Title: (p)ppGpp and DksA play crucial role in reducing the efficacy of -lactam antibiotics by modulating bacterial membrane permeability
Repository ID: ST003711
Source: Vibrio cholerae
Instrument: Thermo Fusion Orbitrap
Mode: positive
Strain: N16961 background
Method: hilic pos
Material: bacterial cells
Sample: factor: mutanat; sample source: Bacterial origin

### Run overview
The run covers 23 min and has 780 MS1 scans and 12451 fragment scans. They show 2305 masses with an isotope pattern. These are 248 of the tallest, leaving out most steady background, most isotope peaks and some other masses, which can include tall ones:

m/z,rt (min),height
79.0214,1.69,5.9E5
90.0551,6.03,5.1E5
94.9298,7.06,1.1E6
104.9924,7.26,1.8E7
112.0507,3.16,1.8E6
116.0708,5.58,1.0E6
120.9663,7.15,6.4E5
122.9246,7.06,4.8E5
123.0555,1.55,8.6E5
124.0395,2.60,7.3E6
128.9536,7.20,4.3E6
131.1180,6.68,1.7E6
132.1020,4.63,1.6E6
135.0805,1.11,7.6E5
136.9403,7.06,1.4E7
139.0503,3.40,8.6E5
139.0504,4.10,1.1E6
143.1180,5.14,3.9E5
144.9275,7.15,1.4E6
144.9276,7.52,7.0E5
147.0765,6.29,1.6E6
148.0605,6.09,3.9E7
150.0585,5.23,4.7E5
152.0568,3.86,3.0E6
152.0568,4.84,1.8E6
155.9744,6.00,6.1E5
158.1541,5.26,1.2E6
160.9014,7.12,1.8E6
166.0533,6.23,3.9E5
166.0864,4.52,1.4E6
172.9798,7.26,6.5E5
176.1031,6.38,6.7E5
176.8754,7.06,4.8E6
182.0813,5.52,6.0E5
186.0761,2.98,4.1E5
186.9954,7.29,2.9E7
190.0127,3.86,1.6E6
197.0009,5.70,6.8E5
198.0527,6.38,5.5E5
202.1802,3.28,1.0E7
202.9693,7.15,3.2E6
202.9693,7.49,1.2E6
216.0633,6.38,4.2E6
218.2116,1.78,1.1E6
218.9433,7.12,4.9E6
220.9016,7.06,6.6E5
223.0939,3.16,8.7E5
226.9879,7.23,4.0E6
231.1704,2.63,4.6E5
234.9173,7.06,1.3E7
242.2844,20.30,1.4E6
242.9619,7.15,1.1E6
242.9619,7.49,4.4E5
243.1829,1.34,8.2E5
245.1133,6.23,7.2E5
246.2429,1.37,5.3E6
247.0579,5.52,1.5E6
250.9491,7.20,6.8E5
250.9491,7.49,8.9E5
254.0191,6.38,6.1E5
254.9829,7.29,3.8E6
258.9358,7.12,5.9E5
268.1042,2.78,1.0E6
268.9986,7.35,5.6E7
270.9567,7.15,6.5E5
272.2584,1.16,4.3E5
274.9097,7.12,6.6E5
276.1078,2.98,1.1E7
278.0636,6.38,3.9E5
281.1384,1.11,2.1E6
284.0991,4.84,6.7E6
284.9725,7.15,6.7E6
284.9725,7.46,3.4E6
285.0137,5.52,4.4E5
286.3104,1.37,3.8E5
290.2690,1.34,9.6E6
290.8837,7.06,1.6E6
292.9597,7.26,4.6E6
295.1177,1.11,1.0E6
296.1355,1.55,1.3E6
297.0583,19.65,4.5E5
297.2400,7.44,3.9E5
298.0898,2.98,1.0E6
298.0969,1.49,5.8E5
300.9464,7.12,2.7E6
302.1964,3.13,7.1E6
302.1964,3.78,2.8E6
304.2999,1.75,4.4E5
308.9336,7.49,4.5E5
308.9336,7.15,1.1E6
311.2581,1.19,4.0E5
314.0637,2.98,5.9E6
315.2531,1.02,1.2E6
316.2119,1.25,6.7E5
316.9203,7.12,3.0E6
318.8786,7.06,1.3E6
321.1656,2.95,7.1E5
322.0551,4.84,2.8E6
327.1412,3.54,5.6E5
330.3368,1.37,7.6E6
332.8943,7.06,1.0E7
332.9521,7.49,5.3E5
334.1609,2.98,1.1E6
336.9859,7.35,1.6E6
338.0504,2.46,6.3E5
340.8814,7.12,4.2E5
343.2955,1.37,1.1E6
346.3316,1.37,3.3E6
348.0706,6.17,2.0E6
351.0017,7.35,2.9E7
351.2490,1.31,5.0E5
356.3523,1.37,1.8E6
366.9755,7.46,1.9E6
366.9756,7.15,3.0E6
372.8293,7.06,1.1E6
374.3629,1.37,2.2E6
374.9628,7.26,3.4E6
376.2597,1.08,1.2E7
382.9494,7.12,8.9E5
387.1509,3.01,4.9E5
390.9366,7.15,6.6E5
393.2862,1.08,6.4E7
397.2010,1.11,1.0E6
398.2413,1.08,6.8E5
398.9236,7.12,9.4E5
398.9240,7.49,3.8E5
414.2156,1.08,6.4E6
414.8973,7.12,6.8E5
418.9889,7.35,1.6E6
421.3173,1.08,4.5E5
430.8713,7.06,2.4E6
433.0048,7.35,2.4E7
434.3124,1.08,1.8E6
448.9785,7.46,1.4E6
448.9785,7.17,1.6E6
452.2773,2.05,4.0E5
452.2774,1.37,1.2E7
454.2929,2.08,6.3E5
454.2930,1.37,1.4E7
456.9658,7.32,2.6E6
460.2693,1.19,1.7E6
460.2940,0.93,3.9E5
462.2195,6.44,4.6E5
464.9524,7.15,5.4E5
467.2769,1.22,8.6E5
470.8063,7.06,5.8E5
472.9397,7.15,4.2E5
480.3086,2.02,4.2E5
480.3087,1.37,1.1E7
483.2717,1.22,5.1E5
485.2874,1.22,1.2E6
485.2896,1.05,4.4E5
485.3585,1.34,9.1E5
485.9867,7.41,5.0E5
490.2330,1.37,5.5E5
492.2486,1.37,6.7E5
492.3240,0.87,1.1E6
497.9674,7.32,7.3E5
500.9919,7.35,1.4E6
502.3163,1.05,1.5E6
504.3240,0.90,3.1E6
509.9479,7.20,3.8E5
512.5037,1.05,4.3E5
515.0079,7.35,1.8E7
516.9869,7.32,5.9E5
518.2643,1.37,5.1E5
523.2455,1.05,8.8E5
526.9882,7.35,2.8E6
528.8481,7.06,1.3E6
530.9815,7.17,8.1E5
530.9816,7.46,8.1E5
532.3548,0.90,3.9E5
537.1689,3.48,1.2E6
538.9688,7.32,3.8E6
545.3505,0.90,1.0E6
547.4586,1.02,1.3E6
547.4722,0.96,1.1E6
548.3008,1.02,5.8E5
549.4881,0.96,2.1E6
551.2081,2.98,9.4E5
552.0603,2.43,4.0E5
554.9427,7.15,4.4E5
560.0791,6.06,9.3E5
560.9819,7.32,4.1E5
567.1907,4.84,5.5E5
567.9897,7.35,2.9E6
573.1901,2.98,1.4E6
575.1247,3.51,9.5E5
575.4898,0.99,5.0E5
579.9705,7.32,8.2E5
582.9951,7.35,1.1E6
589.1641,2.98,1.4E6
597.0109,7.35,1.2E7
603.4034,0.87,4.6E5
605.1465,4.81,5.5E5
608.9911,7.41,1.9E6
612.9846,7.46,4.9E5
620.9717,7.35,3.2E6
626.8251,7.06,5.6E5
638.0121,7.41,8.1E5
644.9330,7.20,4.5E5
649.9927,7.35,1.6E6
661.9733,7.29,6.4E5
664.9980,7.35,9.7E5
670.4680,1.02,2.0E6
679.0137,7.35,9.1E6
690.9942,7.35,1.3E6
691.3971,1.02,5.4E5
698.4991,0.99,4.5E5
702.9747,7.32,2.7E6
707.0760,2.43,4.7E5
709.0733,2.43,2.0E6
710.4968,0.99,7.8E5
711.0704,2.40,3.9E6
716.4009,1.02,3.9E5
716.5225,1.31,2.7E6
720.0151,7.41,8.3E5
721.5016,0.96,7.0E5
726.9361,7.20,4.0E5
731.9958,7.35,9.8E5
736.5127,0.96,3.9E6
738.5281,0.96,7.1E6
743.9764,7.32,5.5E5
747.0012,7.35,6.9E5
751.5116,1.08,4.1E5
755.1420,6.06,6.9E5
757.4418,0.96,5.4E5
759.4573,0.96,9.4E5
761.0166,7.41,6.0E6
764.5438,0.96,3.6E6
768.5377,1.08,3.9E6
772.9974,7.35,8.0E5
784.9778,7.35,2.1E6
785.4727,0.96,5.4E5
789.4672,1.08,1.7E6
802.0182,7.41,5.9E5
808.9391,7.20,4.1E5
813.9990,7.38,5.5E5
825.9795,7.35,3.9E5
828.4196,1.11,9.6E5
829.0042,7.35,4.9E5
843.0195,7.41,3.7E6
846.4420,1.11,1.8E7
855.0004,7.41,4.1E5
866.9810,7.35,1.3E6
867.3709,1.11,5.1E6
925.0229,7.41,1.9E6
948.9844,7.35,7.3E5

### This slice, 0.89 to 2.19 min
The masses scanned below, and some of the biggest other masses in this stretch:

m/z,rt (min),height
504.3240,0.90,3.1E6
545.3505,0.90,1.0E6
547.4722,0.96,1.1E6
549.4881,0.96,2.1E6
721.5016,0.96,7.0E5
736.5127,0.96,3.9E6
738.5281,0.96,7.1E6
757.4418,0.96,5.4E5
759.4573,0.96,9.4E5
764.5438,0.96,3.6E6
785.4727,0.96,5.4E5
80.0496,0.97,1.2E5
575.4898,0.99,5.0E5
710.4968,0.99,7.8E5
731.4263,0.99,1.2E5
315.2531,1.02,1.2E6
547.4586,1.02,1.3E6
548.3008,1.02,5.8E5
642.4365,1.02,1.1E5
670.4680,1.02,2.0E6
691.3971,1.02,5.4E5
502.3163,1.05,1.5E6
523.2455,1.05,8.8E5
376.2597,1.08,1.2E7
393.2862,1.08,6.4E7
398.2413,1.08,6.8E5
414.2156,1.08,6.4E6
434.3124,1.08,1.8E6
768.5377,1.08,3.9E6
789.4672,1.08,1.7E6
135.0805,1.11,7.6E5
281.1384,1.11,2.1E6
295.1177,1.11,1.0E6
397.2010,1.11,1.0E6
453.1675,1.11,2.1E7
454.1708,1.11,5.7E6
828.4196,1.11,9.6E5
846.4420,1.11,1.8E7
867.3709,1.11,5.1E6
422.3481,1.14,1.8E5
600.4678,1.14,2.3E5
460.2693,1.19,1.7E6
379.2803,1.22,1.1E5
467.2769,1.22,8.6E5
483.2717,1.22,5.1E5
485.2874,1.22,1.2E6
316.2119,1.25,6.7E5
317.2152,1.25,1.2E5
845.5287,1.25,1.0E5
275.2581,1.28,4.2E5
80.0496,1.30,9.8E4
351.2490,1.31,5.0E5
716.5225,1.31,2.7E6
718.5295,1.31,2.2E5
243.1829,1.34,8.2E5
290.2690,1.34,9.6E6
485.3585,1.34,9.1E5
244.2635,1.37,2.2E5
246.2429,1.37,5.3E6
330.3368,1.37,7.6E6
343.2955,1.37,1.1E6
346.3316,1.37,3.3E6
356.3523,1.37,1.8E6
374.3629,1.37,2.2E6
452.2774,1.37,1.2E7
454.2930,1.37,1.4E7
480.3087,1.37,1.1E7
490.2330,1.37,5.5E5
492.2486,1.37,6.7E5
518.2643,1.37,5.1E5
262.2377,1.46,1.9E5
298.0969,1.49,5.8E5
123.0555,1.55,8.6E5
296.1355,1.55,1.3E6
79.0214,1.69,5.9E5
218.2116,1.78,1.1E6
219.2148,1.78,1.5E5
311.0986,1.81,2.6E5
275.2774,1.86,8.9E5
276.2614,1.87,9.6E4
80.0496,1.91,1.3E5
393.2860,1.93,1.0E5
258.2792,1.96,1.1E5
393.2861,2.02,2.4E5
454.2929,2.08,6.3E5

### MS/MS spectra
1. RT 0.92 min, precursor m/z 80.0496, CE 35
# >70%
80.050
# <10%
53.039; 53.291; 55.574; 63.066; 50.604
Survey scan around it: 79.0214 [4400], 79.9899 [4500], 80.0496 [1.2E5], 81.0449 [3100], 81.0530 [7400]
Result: Ion formula C5H6N+; adduct and structure open. A better scan would help confirm this.
Peaks: 80.050: precursor; 53.039: C4H5+ loss of HCN

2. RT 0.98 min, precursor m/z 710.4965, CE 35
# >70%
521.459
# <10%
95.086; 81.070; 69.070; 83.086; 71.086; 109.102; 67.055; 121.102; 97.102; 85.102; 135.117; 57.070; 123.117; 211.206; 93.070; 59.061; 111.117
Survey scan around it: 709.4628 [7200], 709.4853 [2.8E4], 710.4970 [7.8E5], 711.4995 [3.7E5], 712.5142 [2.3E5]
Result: Lipid: PG 30:1 (C36H69O10P, [M+NH4]+). Sum composition; the individual chains are not resolved.
Peaks: 521.459: C33H61O4+; 121.102: C9H13+; 109.102: C8H13+; 95.086: C7H11+; 83.086: C6H11+; 81.070: C6H9+; 71.086: C5H11+; 69.070: C5H9+; 67.055: C5H7+

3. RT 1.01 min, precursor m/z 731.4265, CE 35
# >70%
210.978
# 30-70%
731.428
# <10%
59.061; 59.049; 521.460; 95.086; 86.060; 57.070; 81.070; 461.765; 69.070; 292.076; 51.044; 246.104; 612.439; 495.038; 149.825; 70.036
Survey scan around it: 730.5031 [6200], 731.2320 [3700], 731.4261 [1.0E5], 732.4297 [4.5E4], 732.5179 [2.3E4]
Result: Elutes with scan 2, and together they fit one molecule, C36H69O10P, as [M+NH4]+ there and [M+K]+ here. So this ion is probably C36H69KO10P+.
Peaks: 731.428: precursor; 521.460: C33H61O4+; 210.978: C3H9KO6P+; 95.086: C7H11+; 59.049: C3H7O+

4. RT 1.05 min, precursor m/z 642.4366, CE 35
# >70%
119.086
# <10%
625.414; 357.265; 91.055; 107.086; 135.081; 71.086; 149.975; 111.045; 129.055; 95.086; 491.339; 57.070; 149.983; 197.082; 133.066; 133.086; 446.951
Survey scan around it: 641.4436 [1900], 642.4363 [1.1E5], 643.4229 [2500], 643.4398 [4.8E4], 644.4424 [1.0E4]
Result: C38H60NO7+ fits the precursor's mass; [M+NH4]+ of C38H56O7. Structure not assigned.
Peaks: 625.414: C38H57O7+ loss of NH3; 119.086: C9H11+

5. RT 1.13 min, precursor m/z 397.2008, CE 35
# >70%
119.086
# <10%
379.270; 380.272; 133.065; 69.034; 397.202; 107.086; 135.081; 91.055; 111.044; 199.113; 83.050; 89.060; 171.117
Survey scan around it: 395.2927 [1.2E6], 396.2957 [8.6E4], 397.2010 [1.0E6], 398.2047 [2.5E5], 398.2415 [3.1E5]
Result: Ion formula C24H29O5+; adduct and structure open.
Peaks: 397.202: precursor; 119.086: C9H11+
Ranked candidates for C24H30O6 [M+H-H2O]+: Dimethyldibenzylidene sorbitol, Cc1ccc(C2OC3COC(c4ccc(C)c(C)c4)OC3C(C(O)CO)O2)cc1C (0.21); Cc1ccc(C)c(C2OC3COC(c4cc(C)ccc4C)OC3C(C(O)CO)O2)c1 (0.07); none of these (0.72)

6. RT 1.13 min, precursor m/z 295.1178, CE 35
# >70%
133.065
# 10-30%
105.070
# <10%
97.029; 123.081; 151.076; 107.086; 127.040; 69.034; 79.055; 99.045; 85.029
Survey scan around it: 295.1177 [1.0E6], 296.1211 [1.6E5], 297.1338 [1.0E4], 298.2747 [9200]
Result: Ion formula C15H19O6+; adduct and structure open.
Peaks: 133.065: C9H9O+; 105.070: C8H9+; 97.029: C5H5O2+

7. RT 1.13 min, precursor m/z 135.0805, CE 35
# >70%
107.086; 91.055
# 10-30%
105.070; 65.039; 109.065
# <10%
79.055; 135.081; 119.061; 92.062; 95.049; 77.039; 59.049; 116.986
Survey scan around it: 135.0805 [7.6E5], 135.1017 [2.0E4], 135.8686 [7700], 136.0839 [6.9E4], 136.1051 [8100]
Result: Ion formula C9H11O+; adduct and structure open. Class: Benzene and substituted derivatives.
Peaks: 135.081: precursor; 109.065: C7H9O+ loss of C2H2; 107.086: C8H11+ loss of CO; 105.070: C8H9+ loss of CH2O; 91.055: C7H7+ loss of C2H4O; 79.055: C6H7+ loss of C3H4O; 65.039: C5H5+ loss of C4H6O

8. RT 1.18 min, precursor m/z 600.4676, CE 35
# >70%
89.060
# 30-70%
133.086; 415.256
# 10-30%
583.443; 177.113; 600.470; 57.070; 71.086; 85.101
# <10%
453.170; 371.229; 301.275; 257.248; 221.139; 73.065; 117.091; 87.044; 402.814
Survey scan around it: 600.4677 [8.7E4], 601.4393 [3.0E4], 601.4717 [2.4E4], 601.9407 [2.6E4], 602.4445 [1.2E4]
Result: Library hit: Polidocanol; C30H62O10; [M+NH4]+; C(CCCCCCCCC)CCOCCOCCOCCOCCOCCOCCOCCOCCOCCO. Branching and double-bond position are not determined by this spectrum. (Organooxygen compounds).
Peaks: 600.470: precursor; 583.443: C30H63O10+ loss of NH3; 301.275: C18H37O3+; 257.248: C16H33O2+; 177.113: C8H17O4+; 133.086: C6H13O3+; 117.091: C6H13O2+; 89.060: C4H9O2+; 85.101: C6H13+; 73.065: C4H9O+; 71.086: C5H11+; 57.070: C4H9+

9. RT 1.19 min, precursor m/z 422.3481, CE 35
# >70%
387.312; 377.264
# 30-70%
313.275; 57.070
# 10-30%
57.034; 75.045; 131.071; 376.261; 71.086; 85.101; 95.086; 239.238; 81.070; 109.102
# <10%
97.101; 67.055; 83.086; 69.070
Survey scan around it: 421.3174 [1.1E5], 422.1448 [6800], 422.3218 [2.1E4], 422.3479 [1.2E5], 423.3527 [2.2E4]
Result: C22H48NO6+; most likely C22H44O6 as [M+NH4]+. No structure assigned. Class: Glycerolipids.
Peaks: 387.312: C22H43O5+ loss of H2O + NH3; 313.275: C19H37O3+; 131.071: C6H11O3+; 109.102: C8H13+; 97.101: C7H13+; 95.086: C7H11+; 85.101: C6H13+; 83.086: C6H11+; 81.070: C6H9+; 75.045: C3H7O2+; 71.086: C5H11+; 69.070: C5H9+; 67.055: C5H7+; 57.070: C4H9+; 57.034: C3H5O+
Ranked candidates for C22H44O6 [M+NH4]+: [3-(2,3-dihydroxypropoxy)-2-hydroxypropyl] hexadecanoate, CCCCCCCCCCCCCCCC(=O)OCC(O)COCC(O)CO (0.43); [2-(2,3-dihydroxypropoxy)-3-hydroxypropyl] hexadecanoate, CCCCCCCCCCCCCCCC(=O)OCC(CO)OCC(O)CO (0.05); CCCCCCCCCCCCCCCC(=O)OC(CO)COCC(O)CO (in silico) (0.04); CC(C)CCCCCCCCCCCCC(=O)OCC(O)COCC(O)CO (0.04); none of these (0.44)

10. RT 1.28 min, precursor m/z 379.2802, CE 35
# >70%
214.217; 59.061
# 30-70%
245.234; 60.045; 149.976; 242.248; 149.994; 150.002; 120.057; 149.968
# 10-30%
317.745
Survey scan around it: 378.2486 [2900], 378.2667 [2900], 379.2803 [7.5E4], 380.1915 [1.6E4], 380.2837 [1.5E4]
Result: Ion formula probably C18H39N2O6+.

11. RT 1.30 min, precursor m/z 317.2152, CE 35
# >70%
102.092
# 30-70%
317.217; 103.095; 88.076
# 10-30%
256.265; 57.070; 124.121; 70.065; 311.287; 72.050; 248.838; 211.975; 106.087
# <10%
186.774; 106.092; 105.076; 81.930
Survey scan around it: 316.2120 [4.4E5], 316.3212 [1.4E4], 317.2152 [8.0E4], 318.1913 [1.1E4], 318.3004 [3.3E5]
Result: Tentatively COC(=O)CCC(=O)OCCN1C(C)(C)CC(O)CC1(C)C or a related isomer (C16H29NO5, [M+H]+). The selected precursor is its M+1 isotope peak.

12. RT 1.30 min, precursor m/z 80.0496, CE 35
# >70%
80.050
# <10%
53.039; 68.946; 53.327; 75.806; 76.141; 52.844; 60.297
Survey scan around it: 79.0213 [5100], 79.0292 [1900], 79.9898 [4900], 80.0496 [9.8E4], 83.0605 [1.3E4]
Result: Ion formula C5H6N+; adduct and structure open. A better scan would help confirm this.
Peaks: 80.050: precursor; 53.039: C4H5+ loss of HCN

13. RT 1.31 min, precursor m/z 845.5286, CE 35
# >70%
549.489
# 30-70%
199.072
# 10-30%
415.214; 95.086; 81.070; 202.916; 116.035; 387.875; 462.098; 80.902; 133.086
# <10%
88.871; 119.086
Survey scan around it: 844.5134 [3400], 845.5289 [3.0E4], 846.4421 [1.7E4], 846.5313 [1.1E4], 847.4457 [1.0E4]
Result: Unassigned.

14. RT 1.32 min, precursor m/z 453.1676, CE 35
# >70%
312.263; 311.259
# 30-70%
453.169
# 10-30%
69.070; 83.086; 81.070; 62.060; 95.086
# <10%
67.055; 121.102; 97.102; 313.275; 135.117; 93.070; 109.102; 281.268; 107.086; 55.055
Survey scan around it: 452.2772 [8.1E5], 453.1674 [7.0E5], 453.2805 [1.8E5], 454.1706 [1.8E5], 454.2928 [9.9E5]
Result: Ion formula probably C24H30KO6+. A better scan would help confirm this. Some main peaks are unassigned, so the spectrum may be mixed.

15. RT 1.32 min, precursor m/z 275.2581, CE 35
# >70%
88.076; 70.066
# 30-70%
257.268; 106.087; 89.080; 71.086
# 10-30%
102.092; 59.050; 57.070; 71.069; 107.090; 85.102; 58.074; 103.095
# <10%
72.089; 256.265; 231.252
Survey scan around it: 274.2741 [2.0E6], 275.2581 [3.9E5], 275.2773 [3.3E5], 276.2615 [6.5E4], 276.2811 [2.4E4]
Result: Unassigned.

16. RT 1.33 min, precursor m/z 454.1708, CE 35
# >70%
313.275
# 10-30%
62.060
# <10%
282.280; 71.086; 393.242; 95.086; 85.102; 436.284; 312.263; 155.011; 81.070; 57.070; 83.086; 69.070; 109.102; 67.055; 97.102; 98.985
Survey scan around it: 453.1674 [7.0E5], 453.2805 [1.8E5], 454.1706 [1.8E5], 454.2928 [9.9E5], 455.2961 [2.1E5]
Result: Ion formula probably C24H30KO6+. The selected precursor is its M+1 isotope peak. The spectrum may be mixed.

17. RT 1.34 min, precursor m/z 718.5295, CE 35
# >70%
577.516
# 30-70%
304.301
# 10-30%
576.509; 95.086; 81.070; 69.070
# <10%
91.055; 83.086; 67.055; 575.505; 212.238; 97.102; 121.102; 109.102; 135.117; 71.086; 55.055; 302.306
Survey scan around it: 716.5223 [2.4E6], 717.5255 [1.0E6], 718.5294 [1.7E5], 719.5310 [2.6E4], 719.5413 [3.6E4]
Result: No confident match or formula.

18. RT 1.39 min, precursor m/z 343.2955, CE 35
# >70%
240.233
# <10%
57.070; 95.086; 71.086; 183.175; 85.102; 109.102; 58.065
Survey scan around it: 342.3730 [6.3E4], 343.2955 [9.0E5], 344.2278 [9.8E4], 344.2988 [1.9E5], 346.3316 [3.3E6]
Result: [M]+ of Lauramidopropyl betaine (C19H39N2O3); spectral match. CCCCCCCCCCCC(=O)NCCC[N+](C)(C)CC(=O)O Chain isomers are possible. Class: Organic acids and derivatives / Carboxylic acids and derivatives.
Peaks: 240.233: C15H30NO+; 109.102: C8H13+; 95.086: C7H11+; 85.102: C6H13+; 71.086: C5H11+; 57.070: C4H9+

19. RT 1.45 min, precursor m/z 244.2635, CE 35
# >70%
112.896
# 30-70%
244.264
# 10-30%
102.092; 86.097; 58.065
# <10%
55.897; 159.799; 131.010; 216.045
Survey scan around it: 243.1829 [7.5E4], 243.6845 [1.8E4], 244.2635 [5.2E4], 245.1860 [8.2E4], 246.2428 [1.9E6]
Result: Ion formula probably C15H34NO+.

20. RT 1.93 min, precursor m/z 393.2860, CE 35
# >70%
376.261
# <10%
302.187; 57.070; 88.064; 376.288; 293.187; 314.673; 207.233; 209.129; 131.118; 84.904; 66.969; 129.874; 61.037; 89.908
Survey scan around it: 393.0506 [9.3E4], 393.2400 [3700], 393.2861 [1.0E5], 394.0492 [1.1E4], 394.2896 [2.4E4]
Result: C21H37N4O3+; most likely C21H33N3O3 as [M+NH4]+. No structure assigned. Class: Benzene and substituted derivatives.
Peaks: 376.261: C21H34N3O3+ loss of NH3; 57.070: C4H9+
Ranked candidates for C21H33N3O3 [M+NH4]+: CC(C)(C)C(=O)Nc1cc(NC(=O)C(C)(C)C)cc(NC(=O)C(C)(C)C)c1 (0.35); none of these (0.65)

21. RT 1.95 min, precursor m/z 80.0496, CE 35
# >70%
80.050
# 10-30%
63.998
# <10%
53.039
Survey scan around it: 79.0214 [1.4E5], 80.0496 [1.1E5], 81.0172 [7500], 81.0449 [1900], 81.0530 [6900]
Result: Ion formula probably C5H6N+.

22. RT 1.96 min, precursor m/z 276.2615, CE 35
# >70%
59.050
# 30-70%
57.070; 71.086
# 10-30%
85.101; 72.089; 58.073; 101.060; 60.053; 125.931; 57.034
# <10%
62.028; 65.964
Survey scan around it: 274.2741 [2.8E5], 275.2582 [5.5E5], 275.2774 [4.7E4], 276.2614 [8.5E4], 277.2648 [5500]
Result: C16H35O3+; most likely C16H34O3 as [M+H]+. No structure assigned. The selected precursor is its M+1 isotope peak.

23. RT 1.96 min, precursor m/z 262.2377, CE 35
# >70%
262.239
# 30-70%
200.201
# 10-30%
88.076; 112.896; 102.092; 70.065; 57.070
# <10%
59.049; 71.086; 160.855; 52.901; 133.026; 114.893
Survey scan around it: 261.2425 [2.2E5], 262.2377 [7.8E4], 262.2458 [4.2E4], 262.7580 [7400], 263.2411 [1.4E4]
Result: [M+H]+ of C14H31NO3; best candidate, uncertain: 2-[2-(2-hydroxyethoxy)ethyl-octylamino]ethanol, CCCCCCCCN(CCO)CCOCCO.
Peaks: 262.239: precursor; 200.201: C12H26NO+ loss of C2H6O2; 102.092: C5H12NO+; 88.076: C4H10NO+; 71.086: C5H11+; 70.065: C4H8N+; 59.049: C3H7O+; 57.070: C4H9+
Ranked candidates for C14H31NO3 [M+H]+: 2-[2-(2-hydroxyethoxy)ethyl-octylamino]ethanol, CCCCCCCCN(CCO)CCOCCO (0.67); none of these (0.33)

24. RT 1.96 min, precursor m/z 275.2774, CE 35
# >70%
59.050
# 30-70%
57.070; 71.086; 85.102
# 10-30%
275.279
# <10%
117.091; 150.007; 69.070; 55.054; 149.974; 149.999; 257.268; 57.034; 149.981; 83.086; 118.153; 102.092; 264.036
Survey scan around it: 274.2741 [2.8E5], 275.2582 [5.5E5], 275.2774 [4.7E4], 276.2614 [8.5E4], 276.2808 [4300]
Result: Ion formula probably C16H36NO2+. The selected precursor is its M+1 isotope peak. The spectrum may be mixed.

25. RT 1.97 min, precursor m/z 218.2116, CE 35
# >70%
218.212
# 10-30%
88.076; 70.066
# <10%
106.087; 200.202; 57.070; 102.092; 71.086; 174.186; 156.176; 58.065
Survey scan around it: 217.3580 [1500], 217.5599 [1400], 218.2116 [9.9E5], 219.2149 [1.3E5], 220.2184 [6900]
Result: [M+H]+ of C12H27NO2; best candidate, uncertain: 2-[2-hydroxyethyl(octyl)amino]ethanol, CCCCCCCCN(CCO)CCO. Class: Organonitrogen compounds.
Peaks: 218.212: precursor; 200.202: C12H26NO+ loss of H2O; 174.186: C10H24NO+ loss of C2H4O; 106.087: C4H12NO2+; 102.092: C5H12NO+; 88.076: C4H10NO+; 71.086: C5H11+; 70.066: C4H8N+; 57.070: C4H9+
Ranked candidates: 2-[2-hydroxyethyl(octyl)amino]ethanol, CCCCCCCCN(CCO)CCO as [M+H]+ (0.60); Dodecanoic acid, CCCCCCCCCCCC(=O)O as [M+NH4]+ (0.07); none of these (0.33)

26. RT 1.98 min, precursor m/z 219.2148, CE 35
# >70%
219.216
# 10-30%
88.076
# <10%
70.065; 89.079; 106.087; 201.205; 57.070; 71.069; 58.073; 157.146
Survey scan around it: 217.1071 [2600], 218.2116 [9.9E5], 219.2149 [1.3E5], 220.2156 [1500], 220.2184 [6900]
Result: [M+H]+ of C12H27NO2; best candidate, uncertain: 2-[2-hydroxyethyl(octyl)amino]ethanol, CCCCCCCCN(CCO)CCO. Class: Organonitrogen compounds. The selected precursor is its M+1 isotope peak.

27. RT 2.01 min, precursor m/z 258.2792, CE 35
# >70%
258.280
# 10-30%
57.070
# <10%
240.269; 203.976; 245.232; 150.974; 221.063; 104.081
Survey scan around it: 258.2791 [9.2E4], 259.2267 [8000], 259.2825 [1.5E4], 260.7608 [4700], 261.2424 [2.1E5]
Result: Ion formula C16H36NO+; adduct and structure open.

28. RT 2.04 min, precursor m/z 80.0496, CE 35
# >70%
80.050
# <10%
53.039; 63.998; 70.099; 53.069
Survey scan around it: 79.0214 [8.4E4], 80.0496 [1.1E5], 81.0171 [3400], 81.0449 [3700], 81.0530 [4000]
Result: Ion formula C5H6N+; adduct and structure open.

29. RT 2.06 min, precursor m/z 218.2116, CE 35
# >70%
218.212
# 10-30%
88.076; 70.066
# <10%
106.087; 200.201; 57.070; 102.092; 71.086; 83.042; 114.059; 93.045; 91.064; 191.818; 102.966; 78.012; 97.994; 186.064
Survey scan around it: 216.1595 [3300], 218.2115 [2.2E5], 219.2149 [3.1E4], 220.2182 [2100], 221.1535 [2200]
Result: [M+H]+ of C12H27NO2; best candidate, uncertain: 2-[2-hydroxyethyl(octyl)amino]ethanol, CCCCCCCCN(CCO)CCO. Class: Organonitrogen compounds.
Peaks: 218.212: precursor; 200.201: C12H26NO+ loss of H2O; 106.087: C4H12NO2+; 102.092: C5H12NO+; 88.076: C4H10NO+; 71.086: C5H11+; 70.066: C4H8N+; 57.070: C4H9+
Ranked candidates: 2-[2-hydroxyethyl(octyl)amino]ethanol, CCCCCCCCN(CCO)CCO as [M+H]+ (0.58); Dodecanoic acid, CCCCCCCCCCCC(=O)O as [M+NH4]+ (0.07); none of these (0.35)

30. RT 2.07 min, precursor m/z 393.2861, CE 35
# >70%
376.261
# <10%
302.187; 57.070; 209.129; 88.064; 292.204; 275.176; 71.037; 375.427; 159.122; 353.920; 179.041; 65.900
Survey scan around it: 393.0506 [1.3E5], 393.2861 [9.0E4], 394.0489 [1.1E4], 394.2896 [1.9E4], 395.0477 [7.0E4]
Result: Tentatively CC(C)(C)C(=O)Nc1cc(NC(=O)C(C)(C)C)cc(NC(=O)C(C)(C)C)c1 or a related isomer (C21H33N3O3, [M+NH4]+). Class: Benzene and substituted derivatives. The spectrum may be mixed.
Peaks: 376.261: C21H34N3O3+ loss of NH3; 209.129: C11H17N2O2+; 57.070: C4H9+
Ranked candidates for C21H33N3O3 [M+NH4]+: CC(C)(C)C(=O)Nc1cc(NC(=O)C(C)(C)C)cc(NC(=O)C(C)(C)C)c1 (0.36); none of these (0.64)

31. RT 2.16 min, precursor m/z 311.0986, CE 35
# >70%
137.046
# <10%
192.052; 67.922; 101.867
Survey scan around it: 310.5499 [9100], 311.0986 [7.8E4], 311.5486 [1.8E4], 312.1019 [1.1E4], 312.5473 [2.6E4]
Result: Ion formula probably C12H15N4O6+.
Peaks: 137.046: C5H5N4O+
Ranked candidates for C12H14N4O6 [M+H]+: O=C(O)CCC1OC(n2cnc3c(=O)[nH]cnc32)C(O)C1O (0.16); CC(=O)OCC1OC(n2cnc3c(=O)[nH]cnc32)C(O)C1O (0.09); CC(=O)C(O)C1OC(n2cnc3c(=O)[nH]cnc32)C(O)C1O (0.04); none of these (0.71)

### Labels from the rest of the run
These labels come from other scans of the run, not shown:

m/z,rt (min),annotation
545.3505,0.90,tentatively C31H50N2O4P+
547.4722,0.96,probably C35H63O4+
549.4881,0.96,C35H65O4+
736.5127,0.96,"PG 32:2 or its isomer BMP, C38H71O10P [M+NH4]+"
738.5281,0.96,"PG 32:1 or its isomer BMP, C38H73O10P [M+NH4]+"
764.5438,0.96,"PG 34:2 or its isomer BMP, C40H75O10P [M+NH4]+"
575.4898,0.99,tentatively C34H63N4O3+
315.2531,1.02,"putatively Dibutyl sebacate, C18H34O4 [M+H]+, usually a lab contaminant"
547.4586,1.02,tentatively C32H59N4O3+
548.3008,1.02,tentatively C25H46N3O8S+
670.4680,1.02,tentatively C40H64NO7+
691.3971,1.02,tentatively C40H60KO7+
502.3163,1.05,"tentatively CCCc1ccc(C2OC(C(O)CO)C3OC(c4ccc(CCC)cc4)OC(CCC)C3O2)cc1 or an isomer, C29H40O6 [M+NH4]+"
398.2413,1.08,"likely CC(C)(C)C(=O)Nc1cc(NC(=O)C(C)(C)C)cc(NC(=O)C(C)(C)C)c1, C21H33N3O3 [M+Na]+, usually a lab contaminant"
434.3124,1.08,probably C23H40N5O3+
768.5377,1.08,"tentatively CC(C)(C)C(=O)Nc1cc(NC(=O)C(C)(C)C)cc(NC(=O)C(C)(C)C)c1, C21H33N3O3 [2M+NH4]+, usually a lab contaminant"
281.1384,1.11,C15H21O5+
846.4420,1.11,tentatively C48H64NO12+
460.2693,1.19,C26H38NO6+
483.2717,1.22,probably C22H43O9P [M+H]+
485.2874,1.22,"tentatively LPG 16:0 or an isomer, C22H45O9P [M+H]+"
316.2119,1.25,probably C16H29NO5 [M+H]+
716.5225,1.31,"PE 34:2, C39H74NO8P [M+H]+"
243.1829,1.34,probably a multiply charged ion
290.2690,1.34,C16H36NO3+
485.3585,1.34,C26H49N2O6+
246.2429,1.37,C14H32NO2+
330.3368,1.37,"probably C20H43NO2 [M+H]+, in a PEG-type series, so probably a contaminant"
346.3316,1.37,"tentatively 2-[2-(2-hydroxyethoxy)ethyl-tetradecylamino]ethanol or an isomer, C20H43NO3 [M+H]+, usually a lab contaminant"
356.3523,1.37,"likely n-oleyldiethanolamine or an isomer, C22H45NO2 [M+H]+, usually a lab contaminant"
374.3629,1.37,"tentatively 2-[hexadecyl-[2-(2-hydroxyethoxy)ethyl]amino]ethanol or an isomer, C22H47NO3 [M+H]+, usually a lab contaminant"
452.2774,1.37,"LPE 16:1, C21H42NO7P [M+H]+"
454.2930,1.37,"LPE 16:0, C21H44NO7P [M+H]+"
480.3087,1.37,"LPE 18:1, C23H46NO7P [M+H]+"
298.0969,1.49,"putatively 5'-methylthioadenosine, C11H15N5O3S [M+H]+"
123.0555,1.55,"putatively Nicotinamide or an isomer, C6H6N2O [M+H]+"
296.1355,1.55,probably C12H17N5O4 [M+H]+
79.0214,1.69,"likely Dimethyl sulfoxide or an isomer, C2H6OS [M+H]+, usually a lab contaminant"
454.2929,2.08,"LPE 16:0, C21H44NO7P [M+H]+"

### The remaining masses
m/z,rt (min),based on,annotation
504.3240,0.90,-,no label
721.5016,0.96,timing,probably [M+H]+ of the molecule that gives 738.5281 (PG 32:1 or its isomer BMP)
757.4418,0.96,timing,probably [M+K]+ of the molecule that gives 736.5127 (PG 32:2 or its isomer BMP)
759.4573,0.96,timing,probably [M+K]+ of the molecule that gives 738.5281 (PG 32:1 or its isomer BMP)
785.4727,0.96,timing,probably [M+K]+ of the molecule that gives 764.5438 (PG 34:2 or its isomer BMP)
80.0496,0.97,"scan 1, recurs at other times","probably C5H6N+ (perhaps background, or a peak's tail)"
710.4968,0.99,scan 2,"PG 30:1 or its isomer BMP, C36H69O10P [M+NH4]+"
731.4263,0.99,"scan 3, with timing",probably [M+K]+ of the molecule that gives 710.4968 (PG 30:1 or its isomer BMP)
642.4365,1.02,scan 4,probably C38H56O7 [M+NH4]+
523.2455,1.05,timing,probably [M+K]+ of the molecule that gives 502.3163 (C29H40O6)
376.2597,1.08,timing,"probably [M+H]+ of the molecule that gives 398.2413 (C21H33N3O3), usually a lab contaminant"
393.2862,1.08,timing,"probably [M+NH4]+ of the molecule that gives 398.2413 (C21H33N3O3), usually a lab contaminant"
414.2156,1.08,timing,"probably [M+K]+ of the molecule that gives 398.2413 (C21H33N3O3), usually a lab contaminant"
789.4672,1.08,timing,"probably [2M+K]+ of the molecule that gives 398.2413 (C21H33N3O3), usually a lab contaminant"
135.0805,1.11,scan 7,C9H11O+
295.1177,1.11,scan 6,C15H19O6+
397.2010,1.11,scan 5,C24H29O5+
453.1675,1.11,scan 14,tentatively C24H30KO6+ (the spectrum may be mixed)
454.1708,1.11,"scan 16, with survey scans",probably an isotope peak of 453.1675
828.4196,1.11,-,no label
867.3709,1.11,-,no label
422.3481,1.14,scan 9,probably C22H44O6 [M+NH4]+
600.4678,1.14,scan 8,"putatively Polidocanol or an isomer, C30H62O10 [M+NH4]+, usually a lab contaminant"
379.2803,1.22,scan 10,tentatively C18H39N2O6+
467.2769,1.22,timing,probably [M+H-H2O]+ of the molecule that gives 485.2874 (tentatively LPG 16:0 or an isomer)
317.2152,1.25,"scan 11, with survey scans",probably an isotope peak of 316.2119
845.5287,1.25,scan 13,no label
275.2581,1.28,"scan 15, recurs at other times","no label (perhaps background, or a peak's tail)"
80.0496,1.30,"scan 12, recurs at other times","probably C5H6N+ (perhaps background, or a peak's tail)"
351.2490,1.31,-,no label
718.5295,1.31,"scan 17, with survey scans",probably an isotope peak of 716.5225
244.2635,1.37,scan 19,tentatively C15H34NO+
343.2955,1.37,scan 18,"putatively Lauramidopropyl betaine or an isomer, C19H39N2O3 [M]+, usually a lab contaminant"
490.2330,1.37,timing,probably [M+K]+ of the molecule that gives 452.2774 (LPE 16:1)
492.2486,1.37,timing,probably [M+K]+ of the molecule that gives 454.2930 (LPE 16:0)
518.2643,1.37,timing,probably [M+K]+ of the molecule that gives 480.3087 (LPE 18:1)
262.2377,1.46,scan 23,"tentatively 2-[2-(2-hydroxyethoxy)ethyl-octylamino]ethanol, C14H31NO3 [M+H]+, usually a lab contaminant"
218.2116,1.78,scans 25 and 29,"tentatively 2-[2-hydroxyethyl(octyl)amino]ethanol, C12H27NO2 [M+H]+, usually a lab contaminant"
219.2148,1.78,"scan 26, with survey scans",probably an isotope peak of 218.2116
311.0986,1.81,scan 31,tentatively C12H15N4O6+
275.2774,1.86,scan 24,perhaps an isotope peak of C16H36NO2+
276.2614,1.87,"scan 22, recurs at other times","perhaps an isotope peak of C16H35O3+ (perhaps background, or a peak's tail)"
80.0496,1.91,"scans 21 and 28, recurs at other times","tentatively C5H6N+ (perhaps background, or a peak's tail)"
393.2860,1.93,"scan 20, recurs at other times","probably C21H33N3O3 [M+NH4]+ (perhaps background, or a peak's tail)"
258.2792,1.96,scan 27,probably C16H36NO+
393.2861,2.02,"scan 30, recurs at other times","tentatively CC(C)(C)C(=O)Nc1cc(NC(=O)C(C)(C)C)cc(NC(=O)C(C)(C)C)c1 or an isomer, C21H33N3O3 [M+NH4]+ (the spectrum may be mixed), usually a lab contaminant (perhaps background, or a peak's tail)"

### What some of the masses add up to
- At 0.96 min, 3 masses probably come from one molecule, PG 32:1 or its isomer BMP (C38H73O10P): 738.5281 [M+NH4]+, 721.5016 [M+H]+ and 759.4573 [M+K]+.
- At 0.96 min, 2 masses probably come from one molecule, PG 32:2 or its isomer BMP (C38H71O10P): 736.5127 [M+NH4]+ and 757.4418 [M+K]+.
- At 0.96 min, 2 masses probably come from one molecule, PG 34:2 or its isomer BMP (C40H75O10P): 764.5438 [M+NH4]+ and 785.4727 [M+K]+.
- At 0.99 min, 2 masses probably come from one molecule, PG 30:1 or its isomer BMP (C36H69O10P): 710.4968 [M+NH4]+ and 731.4263 [M+K]+.
- At 1.05 min, 2 masses probably come from one molecule, tentatively CCCc1ccc(C2OC(C(O)CO)C3OC(c4ccc(CCC)cc4)OC(CCC)C3O2)cc1 or an isomer (C29H40O6): 502.3163 [M+NH4]+ and 523.2455 [M+K]+.
- At 1.08 min, 5 masses probably come from one molecule, likely CC(C)(C)C(=O)Nc1cc(NC(=O)C(C)(C)C)cc(NC(=O)C(C)(C)C)c1 (C21H33N3O3), usually a lab contaminant: 398.2413 [M+Na]+, 376.2597 [M+H]+, 393.2862 [M+NH4]+, 414.2156 [M+K]+ and 789.4672 [2M+K]+.
- At 1.22 min, 2 masses probably come from one molecule, tentatively LPG 16:0 or an isomer (C22H45O9P): 485.2874 [M+H]+ and 467.2769 [M+H-H2O]+.
- At 1.37 min, 2 masses probably come from one molecule, LPE 16:0 (C21H44NO7P): 454.2930 [M+H]+ and 492.2486 [M+K]+.
- At 1.37 min, 2 masses probably come from one molecule, LPE 16:1 (C21H42NO7P): 452.2774 [M+H]+ and 490.2330 [M+K]+.
- At 1.37 min, 2 masses probably come from one molecule, LPE 18:1 (C23H46NO7P): 480.3087 [M+H]+ and 518.2643 [M+K]+.